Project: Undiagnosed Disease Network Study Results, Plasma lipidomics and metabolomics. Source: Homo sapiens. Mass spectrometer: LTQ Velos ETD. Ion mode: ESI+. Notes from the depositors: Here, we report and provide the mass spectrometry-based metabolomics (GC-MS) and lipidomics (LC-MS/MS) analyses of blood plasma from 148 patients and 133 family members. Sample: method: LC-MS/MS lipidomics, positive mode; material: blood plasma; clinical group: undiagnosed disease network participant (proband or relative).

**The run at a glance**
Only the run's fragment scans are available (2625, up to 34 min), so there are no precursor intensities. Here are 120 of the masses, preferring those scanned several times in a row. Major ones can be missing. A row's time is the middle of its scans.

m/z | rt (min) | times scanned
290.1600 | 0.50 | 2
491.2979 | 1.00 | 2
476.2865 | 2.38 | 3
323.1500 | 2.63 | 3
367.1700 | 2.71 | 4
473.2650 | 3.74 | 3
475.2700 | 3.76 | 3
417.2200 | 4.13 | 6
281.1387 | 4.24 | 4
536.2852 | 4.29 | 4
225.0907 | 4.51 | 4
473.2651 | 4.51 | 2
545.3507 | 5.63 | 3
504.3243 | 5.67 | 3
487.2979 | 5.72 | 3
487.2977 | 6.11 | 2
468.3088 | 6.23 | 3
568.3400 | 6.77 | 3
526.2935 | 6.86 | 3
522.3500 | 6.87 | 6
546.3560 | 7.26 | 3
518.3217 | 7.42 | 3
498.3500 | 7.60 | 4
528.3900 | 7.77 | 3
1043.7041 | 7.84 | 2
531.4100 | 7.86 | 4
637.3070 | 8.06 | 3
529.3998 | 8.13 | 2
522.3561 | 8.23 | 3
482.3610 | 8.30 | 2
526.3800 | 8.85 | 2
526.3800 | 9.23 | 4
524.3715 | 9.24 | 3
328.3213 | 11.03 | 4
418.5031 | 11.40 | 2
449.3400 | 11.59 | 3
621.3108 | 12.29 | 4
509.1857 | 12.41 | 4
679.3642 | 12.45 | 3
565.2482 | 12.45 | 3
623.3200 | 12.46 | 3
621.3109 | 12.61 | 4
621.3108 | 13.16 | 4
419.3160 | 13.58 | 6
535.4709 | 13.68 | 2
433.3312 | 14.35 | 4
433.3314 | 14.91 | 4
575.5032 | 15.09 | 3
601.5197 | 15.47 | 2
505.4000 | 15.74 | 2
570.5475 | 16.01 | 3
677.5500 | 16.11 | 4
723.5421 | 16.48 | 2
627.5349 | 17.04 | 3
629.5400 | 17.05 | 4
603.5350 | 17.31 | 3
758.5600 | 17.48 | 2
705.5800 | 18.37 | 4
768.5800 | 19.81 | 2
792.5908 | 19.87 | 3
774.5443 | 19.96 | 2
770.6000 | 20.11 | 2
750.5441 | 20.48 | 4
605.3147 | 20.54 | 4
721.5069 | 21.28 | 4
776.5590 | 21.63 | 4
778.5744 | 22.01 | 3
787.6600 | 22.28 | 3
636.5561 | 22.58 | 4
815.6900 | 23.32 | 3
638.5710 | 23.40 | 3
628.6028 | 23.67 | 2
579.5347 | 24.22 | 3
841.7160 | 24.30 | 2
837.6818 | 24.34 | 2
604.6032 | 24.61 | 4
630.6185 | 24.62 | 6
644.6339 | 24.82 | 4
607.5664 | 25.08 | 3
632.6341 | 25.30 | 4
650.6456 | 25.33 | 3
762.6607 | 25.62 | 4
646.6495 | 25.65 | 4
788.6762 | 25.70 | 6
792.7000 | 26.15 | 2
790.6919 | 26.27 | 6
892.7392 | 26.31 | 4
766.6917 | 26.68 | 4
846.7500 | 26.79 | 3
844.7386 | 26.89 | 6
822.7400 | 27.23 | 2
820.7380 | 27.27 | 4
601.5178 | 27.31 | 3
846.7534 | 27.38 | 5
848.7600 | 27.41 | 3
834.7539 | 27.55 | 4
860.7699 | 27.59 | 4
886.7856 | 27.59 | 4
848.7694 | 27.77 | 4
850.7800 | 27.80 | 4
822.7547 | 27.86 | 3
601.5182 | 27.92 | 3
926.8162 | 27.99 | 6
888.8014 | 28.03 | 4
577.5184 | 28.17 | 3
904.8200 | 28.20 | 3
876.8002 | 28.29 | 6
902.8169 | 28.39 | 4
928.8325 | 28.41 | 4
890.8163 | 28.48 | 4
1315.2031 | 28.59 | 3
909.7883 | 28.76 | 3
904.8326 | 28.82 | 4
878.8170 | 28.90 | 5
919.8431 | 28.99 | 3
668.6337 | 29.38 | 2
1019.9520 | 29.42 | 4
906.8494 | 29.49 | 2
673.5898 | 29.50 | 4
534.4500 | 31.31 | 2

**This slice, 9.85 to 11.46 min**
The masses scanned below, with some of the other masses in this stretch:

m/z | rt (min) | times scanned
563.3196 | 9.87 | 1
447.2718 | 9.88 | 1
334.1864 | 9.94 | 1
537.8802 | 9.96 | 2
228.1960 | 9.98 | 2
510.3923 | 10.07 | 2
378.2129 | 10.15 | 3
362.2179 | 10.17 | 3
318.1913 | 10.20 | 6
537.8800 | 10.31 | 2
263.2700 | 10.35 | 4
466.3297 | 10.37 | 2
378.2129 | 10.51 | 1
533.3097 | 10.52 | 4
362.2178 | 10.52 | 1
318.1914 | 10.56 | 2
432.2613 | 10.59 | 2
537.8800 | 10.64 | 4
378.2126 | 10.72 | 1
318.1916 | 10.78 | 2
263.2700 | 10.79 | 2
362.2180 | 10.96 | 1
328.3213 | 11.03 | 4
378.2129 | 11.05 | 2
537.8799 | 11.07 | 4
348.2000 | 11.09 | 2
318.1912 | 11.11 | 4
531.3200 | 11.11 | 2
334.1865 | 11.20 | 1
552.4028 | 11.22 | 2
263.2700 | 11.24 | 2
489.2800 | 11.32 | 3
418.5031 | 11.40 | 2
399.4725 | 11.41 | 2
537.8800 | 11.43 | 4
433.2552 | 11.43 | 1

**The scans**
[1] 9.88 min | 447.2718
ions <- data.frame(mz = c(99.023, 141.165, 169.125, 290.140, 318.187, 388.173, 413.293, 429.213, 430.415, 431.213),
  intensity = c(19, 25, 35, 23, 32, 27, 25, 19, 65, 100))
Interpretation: Tentative composition C24H40NaO6+. Some main peaks are unassigned, so the spectrum may be mixed.

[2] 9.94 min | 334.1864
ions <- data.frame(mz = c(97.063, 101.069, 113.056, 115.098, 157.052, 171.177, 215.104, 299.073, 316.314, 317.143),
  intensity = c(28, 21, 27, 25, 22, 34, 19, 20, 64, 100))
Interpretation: Unknown.

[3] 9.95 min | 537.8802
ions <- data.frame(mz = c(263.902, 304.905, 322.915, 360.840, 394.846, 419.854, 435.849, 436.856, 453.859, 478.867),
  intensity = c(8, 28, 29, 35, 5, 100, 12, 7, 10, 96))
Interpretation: Likely inorganic or metal-containing ion.

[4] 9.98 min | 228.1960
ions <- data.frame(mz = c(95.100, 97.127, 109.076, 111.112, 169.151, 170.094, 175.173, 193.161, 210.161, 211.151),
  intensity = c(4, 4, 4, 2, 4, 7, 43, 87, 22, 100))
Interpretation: Tentative composition C13H26NO2+. This scan alone may not settle the call. Some main peaks are unassigned, so the spectrum may be mixed.

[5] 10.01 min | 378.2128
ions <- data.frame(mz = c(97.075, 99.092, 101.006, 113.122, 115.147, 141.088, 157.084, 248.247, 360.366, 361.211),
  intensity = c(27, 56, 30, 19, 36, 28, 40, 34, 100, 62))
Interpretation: Tentative composition C17H32NO8+. This scan alone may not settle the call.

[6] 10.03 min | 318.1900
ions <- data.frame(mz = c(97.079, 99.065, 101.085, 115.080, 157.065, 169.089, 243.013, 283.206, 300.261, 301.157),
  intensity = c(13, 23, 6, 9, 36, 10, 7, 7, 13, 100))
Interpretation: Composition C15H28NO6+; not identified further. This scan alone may not settle the call. Some main peaks are unassigned, so the spectrum may be mixed.

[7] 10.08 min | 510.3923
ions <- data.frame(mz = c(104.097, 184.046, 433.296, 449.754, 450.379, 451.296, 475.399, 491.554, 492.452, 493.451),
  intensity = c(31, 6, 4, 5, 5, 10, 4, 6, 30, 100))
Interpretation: Tentative composition C26H57NO6P+.

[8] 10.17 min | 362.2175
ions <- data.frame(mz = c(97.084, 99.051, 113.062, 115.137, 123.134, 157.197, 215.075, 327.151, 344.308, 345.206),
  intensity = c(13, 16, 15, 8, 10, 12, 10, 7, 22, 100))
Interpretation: Composition C17H32NO7+; not identified further. This scan alone may not settle the call.

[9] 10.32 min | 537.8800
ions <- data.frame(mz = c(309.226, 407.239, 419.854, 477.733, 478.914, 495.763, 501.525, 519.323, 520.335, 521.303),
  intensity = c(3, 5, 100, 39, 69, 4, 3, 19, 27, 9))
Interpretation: Likely inorganic or metal-containing ion. This scan alone may not settle the call.

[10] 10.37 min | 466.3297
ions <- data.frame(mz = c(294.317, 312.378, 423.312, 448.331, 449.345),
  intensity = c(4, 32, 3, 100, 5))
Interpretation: Composition C23H49NO6P+; not identified further. This scan alone may not settle the call. Some main peaks are unassigned, so the spectrum may be mixed.

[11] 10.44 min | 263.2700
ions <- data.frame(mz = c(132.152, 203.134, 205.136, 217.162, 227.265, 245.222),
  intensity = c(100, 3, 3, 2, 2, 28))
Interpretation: Tentative composition C14H35N2O2+. This scan alone may not settle the call. Some main peaks are unassigned, so the spectrum may be mixed.

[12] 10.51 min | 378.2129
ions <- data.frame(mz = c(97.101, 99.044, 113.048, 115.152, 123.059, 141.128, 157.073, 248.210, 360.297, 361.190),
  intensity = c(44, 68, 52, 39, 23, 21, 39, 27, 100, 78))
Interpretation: Fragments with one fitting formula: 99.044 C5H7O2+, 97.101 C7H13+.

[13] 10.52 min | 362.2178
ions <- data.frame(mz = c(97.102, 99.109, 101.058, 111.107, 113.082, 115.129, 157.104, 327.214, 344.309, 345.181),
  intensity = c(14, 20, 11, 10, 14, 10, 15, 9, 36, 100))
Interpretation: Composition C17H32NO7+; not identified further. This scan alone may not settle the call.

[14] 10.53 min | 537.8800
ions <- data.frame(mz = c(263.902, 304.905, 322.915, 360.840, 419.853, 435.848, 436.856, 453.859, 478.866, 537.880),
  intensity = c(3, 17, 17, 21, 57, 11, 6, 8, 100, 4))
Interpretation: Likely inorganic or metal-containing ion.

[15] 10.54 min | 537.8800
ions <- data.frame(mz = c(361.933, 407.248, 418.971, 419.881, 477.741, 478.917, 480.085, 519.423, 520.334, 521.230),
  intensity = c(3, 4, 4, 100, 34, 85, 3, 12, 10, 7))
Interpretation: Likely inorganic or metal-containing ion.

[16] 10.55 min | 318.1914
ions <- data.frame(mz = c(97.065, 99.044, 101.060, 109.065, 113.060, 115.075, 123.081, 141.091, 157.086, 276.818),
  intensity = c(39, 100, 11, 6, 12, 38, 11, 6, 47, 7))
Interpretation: C15H28NO6+; most likely C15H24O6 as [M+NH4]+. No structure assigned.
Peak formulas, by exact mass:
m/z 157.086 C8H13O3+
m/z 141.091 C8H13O2+
m/z 123.081 C8H11O+
m/z 115.075 C6H11O2+
m/z 113.060 C6H9O2+
m/z 109.065 C7H9O+
m/z 101.060 C5H9O2+
m/z 99.044 C5H7O2+
m/z 97.065 C6H9O+
Chance of each structure for C15H24O6 [M+NH4]+:
CC=COC1C(C2COC(C)(C)O2)OC2OC(C)(C)OC21 11%
not listed 89%

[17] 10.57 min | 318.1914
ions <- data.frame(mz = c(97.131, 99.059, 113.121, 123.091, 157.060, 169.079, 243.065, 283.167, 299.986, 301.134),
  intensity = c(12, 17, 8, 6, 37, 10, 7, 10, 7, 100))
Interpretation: Composition C15H28NO6+; not identified further. This scan alone may not settle the call. Some main peaks are unassigned, so the spectrum may be mixed.

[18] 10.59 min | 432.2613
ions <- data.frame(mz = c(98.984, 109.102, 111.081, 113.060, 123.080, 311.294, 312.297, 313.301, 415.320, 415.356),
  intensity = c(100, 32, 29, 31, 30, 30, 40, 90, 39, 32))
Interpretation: Fragments with one fitting formula: 113.060 C6H9O2+, 111.081 C7H11O+.

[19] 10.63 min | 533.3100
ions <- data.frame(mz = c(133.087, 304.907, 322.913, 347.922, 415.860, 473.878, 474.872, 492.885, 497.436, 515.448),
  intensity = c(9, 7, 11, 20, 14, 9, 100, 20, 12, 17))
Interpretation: Tentative composition C30H45O8+. This scan alone may not settle the call. Some main peaks are unassigned, so the spectrum may be mixed.

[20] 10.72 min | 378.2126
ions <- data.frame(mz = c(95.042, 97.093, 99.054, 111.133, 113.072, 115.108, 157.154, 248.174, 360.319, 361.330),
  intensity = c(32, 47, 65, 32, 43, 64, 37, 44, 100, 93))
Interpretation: Not annotated.

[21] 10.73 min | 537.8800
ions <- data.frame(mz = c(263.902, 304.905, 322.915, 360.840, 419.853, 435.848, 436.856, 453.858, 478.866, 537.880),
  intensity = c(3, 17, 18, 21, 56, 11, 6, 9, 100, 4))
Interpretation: Likely inorganic or metal-containing ion.

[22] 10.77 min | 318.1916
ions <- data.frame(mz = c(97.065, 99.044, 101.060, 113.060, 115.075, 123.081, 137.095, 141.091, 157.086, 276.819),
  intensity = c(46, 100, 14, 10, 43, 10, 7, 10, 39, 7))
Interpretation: C15H28NO6+; most likely C15H24O6 as [M+NH4]+. No structure assigned.
Peak formulas, by exact mass:
m/z 157.086 C8H13O3+
m/z 141.091 C8H13O2+
m/z 137.095 C9H13O+
m/z 123.081 C8H11O+
m/z 115.075 C6H11O2+
m/z 113.060 C6H9O2+
m/z 101.060 C5H9O2+
m/z 99.044 C5H7O2+
m/z 97.065 C6H9O+
Chance of each structure for C15H24O6 [M+NH4]+:
CC=COC1C(C2COC(C)(C)O2)OC2OC(C)(C)OC21 11%
not listed 89%

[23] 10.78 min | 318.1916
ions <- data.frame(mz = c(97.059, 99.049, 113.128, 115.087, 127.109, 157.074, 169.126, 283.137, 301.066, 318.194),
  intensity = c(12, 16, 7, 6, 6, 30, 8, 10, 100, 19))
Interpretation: Composition C15H28NO6+; not identified further. This scan alone may not settle the call. Some main peaks are unassigned, so the spectrum may be mixed.

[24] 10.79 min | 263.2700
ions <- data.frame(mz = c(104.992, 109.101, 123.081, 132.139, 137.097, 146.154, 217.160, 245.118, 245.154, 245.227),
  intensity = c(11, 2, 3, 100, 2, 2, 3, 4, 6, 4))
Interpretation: Tentative composition C14H35N2O2+.
Peak formulas, by exact mass:
m/z 132.139 C7H18NO+

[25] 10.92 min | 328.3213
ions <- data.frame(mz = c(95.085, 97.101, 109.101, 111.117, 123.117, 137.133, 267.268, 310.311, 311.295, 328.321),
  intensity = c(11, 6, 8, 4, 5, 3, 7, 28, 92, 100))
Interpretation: [M+H]+ of C20H41NO2; probably NAE 18:0, CCCCCCCCCCCCCCCCCC(=O)NCCO or a near isomer. Likely class: Organonitrogen compounds.
Peak formulas, by exact mass:
m/z 328.321 precursor
m/z 311.295 C20H39O2+ loss of NH3
m/z 310.311 C20H40NO+ loss of H2O
m/z 267.268 C18H35O+ loss of C2H7NO
m/z 123.117 C9H15+
m/z 111.117 C8H15+
m/z 109.101 C8H13+
m/z 97.101 C7H13+
m/z 95.085 C7H11+

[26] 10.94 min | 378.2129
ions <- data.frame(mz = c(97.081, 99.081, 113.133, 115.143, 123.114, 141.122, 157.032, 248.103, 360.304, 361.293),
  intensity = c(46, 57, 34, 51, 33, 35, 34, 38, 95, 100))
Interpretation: Fragments with one fitting formula: 113.133 C8H17+, 99.081 C6H11O+.

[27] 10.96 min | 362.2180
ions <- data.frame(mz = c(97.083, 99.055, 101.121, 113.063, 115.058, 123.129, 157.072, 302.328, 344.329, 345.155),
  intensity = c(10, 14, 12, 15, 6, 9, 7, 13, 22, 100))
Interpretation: Tentative composition C17H32NO7+. This scan alone may not settle the call.

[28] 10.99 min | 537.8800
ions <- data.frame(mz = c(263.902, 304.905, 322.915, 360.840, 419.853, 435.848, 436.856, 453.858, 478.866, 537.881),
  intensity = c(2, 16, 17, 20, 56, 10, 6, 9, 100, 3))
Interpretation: Likely inorganic or metal-containing ion.

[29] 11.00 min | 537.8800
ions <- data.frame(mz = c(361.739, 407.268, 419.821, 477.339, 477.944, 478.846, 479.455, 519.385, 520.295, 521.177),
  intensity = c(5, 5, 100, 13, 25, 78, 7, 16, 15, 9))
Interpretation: Likely inorganic or metal-containing ion. This scan alone may not settle the call.

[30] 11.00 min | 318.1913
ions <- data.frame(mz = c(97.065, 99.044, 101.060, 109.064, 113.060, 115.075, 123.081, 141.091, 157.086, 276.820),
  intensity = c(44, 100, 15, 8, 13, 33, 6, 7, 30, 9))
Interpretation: C15H28NO6+; most likely C15H24O6 as [M+NH4]+. No structure assigned.
Peak formulas, by exact mass:
m/z 157.086 C8H13O3+
m/z 141.091 C8H13O2+
m/z 123.081 C8H11O+
m/z 115.075 C6H11O2+
m/z 113.060 C6H9O2+
m/z 109.064 C7H9O+
m/z 101.060 C5H9O2+
m/z 99.044 C5H7O2+
m/z 97.065 C6H9O+
Chance of each structure for C15H24O6 [M+NH4]+:
CC=COC1C(C2COC(C)(C)O2)OC2OC(C)(C)OC21 11%
not listed 89%

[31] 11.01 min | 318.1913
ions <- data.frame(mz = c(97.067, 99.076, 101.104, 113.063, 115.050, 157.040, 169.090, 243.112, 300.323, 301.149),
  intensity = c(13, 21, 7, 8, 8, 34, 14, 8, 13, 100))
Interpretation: Composition C15H28NO6+; not identified further. This scan alone may not settle the call. Some main peaks are unassigned, so the spectrum may be mixed.

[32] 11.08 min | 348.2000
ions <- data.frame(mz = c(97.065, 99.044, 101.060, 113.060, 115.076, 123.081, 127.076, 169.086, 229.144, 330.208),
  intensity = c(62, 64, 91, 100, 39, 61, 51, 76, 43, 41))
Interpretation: C16H30NO7+; most likely C16H26O7 as [M+NH4]+. No structure assigned.
Peak formulas, by exact mass:
m/z 229.144 C12H21O4+
m/z 169.086 C9H13O3+
m/z 127.076 C7H11O2+
m/z 123.081 C8H11O+
m/z 115.076 C6H11O2+
m/z 113.060 C6H9O2+
m/z 101.060 C5H9O2+
m/z 99.044 C5H7O2+
m/z 97.065 C6H9O+

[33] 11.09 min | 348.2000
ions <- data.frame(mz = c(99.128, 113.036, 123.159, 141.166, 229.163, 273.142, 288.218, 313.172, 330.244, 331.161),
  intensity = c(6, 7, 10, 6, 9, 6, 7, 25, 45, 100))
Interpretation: Tentative composition C16H30NO7+. This scan alone may not settle the call.

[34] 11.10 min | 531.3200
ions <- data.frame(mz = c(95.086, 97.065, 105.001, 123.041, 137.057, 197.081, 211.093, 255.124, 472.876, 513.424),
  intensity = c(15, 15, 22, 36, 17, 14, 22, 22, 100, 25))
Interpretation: Fragments with one fitting formula: 97.065 C6H9O+, 95.086 C7H11+.

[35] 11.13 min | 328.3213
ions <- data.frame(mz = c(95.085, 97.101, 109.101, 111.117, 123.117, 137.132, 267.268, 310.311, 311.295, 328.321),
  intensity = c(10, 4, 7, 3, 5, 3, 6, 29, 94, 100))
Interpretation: [M+H]+ of C20H41NO2; probably NAE 18:0, CCCCCCCCCCCCCCCCCC(=O)NCCO or a near isomer. Likely class: Organonitrogen compounds.
Peak formulas, by exact mass:
m/z 328.321 precursor
m/z 311.295 C20H39O2+ loss of NH3
m/z 310.311 C20H40NO+ loss of H2O
m/z 267.268 C18H35O+ loss of C2H7NO
m/z 123.117 C9H15+
m/z 109.101 C8H13+
m/z 97.101 C7H13+
m/z 95.085 C7H11+

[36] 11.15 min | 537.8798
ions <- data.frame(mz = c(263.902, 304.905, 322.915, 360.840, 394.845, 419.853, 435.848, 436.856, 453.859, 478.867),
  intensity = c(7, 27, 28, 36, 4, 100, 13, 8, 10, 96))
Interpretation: Likely inorganic or metal-containing ion.

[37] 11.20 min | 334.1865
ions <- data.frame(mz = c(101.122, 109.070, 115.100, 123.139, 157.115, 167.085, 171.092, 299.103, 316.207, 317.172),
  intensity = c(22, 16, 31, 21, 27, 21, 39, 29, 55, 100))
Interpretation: Fragments with one fitting formula: 171.092 C11H11N2+.

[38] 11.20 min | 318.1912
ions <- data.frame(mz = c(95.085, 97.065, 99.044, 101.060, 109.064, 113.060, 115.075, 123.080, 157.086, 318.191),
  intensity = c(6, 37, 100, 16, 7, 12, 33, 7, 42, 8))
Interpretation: C15H28NO6+; most likely C15H24O6 as [M+NH4]+. No structure assigned.
Peak formulas, by exact mass:
m/z 318.191 precursor
m/z 157.086 C8H13O3+
m/z 123.080 C8H11O+
m/z 115.075 C6H11O2+
m/z 113.060 C6H9O2+
m/z 109.064 C7H9O+
m/z 101.060 C5H9O2+
m/z 99.044 C5H7O2+
m/z 97.065 C6H9O+
m/z 95.085 C7H11+
Chance of each structure for C15H24O6 [M+NH4]+:
CC=COC1C(C2COC(C)(C)O2)OC2OC(C)(C)OC21 11%
not listed 89%

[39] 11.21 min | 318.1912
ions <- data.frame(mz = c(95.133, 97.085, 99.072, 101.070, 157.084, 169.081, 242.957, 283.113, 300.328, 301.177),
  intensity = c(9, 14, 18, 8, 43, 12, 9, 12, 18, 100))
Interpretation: Composition C15H28NO6+; not identified further. This scan alone may not settle the call. Some main peaks are unassigned, so the spectrum may be mixed.

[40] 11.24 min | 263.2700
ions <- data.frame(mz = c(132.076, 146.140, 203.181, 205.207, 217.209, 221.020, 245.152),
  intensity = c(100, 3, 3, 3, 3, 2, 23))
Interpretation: Tentative composition C14H35N2O2+. This scan alone may not settle the call. Some main peaks are unassigned, so the spectrum may be mixed.

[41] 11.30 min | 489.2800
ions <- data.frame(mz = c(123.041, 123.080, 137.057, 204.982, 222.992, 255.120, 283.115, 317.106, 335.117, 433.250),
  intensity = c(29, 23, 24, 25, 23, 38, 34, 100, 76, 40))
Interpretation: Fragments with one fitting formula: 123.080 C8H11O+.

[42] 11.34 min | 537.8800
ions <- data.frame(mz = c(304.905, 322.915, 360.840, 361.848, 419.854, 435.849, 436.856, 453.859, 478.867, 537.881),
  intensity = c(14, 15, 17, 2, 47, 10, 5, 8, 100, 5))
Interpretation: Likely inorganic or metal-containing ion.

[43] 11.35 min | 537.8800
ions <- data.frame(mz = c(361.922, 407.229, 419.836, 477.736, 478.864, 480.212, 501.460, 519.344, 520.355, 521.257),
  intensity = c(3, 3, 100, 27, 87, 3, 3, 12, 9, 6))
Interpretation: Likely inorganic or metal-containing ion. This scan alone may not settle the call.

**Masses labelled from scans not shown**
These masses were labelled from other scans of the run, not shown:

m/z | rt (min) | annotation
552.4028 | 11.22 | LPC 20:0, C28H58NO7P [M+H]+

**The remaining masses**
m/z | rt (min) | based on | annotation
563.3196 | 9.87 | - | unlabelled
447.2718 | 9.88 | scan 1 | tentatively C24H40NaO6+ (the spectrum may be mixed)
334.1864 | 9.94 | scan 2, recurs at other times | unlabelled (perhaps background, or a peak's tail)
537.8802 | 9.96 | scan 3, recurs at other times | probably an inorganic or metal-containing ion (perhaps background, or a peak's tail)
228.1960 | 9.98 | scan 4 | tentatively C13H26NO2+ (the spectrum may be mixed)
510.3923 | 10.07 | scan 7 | tentatively C26H57NO6P+
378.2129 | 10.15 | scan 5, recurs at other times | tentatively C17H32NO8+ (perhaps background, or a peak's tail)
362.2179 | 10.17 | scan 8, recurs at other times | probably C17H32NO7+ (perhaps background, or a peak's tail)
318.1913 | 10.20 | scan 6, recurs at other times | probably C15H28NO6+ (the spectrum may be mixed) (perhaps background, or a peak's tail)
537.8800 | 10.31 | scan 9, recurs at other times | probably an inorganic or metal-containing ion (perhaps background, or a peak's tail)
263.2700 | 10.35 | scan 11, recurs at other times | tentatively C14H35N2O2+ (the spectrum may be mixed) (perhaps background, or a peak's tail)
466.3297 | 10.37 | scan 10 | probably C23H49NO6P+ (the spectrum may be mixed)
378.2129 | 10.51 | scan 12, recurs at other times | unlabelled (perhaps background, or a peak's tail)
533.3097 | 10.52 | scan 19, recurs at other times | tentatively C30H45O8+ (the spectrum may be mixed) (perhaps background, or a peak's tail)
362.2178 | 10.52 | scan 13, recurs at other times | probably C17H32NO7+ (perhaps background, or a peak's tail)
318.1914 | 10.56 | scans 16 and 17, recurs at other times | probably C15H24O6 [M+NH4]+ (perhaps background, or a peak's tail)
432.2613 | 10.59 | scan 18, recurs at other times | unlabelled (perhaps background, or a peak's tail)
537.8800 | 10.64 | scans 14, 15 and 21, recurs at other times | probably an inorganic or metal-containing ion (perhaps background, or a peak's tail)
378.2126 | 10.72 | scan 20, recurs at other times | unlabelled (perhaps background, or a peak's tail)
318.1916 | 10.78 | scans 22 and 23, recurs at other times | probably C15H24O6 [M+NH4]+ (perhaps background, or a peak's tail)
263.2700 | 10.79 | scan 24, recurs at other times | tentatively C14H35N2O2+ (perhaps background, or a peak's tail)
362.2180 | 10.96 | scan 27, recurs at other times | tentatively C17H32NO7+ (perhaps background, or a peak's tail)
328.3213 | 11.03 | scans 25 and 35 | likely NAE 18:0 or an isomer, C20H41NO2 [M+H]+
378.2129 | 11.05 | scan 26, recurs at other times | unlabelled (perhaps background, or a peak's tail)
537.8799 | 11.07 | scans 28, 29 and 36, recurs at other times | probably an inorganic or metal-containing ion (perhaps background, or a peak's tail)
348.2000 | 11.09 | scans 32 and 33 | probably C16H26O7 [M+NH4]+
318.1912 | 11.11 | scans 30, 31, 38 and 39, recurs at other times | probably C15H24O6 [M+NH4]+ (perhaps background, or a peak's tail)
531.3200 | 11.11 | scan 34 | unlabelled
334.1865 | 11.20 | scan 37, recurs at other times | unlabelled (perhaps background, or a peak's tail)
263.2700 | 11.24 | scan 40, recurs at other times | tentatively C14H35N2O2+ (the spectrum may be mixed) (perhaps background, or a peak's tail)
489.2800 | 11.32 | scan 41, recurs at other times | unlabelled (perhaps background, or a peak's tail)
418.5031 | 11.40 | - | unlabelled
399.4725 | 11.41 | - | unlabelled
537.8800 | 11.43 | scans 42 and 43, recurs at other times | probably an inorganic or metal-containing ion (perhaps background, or a peak's tail)
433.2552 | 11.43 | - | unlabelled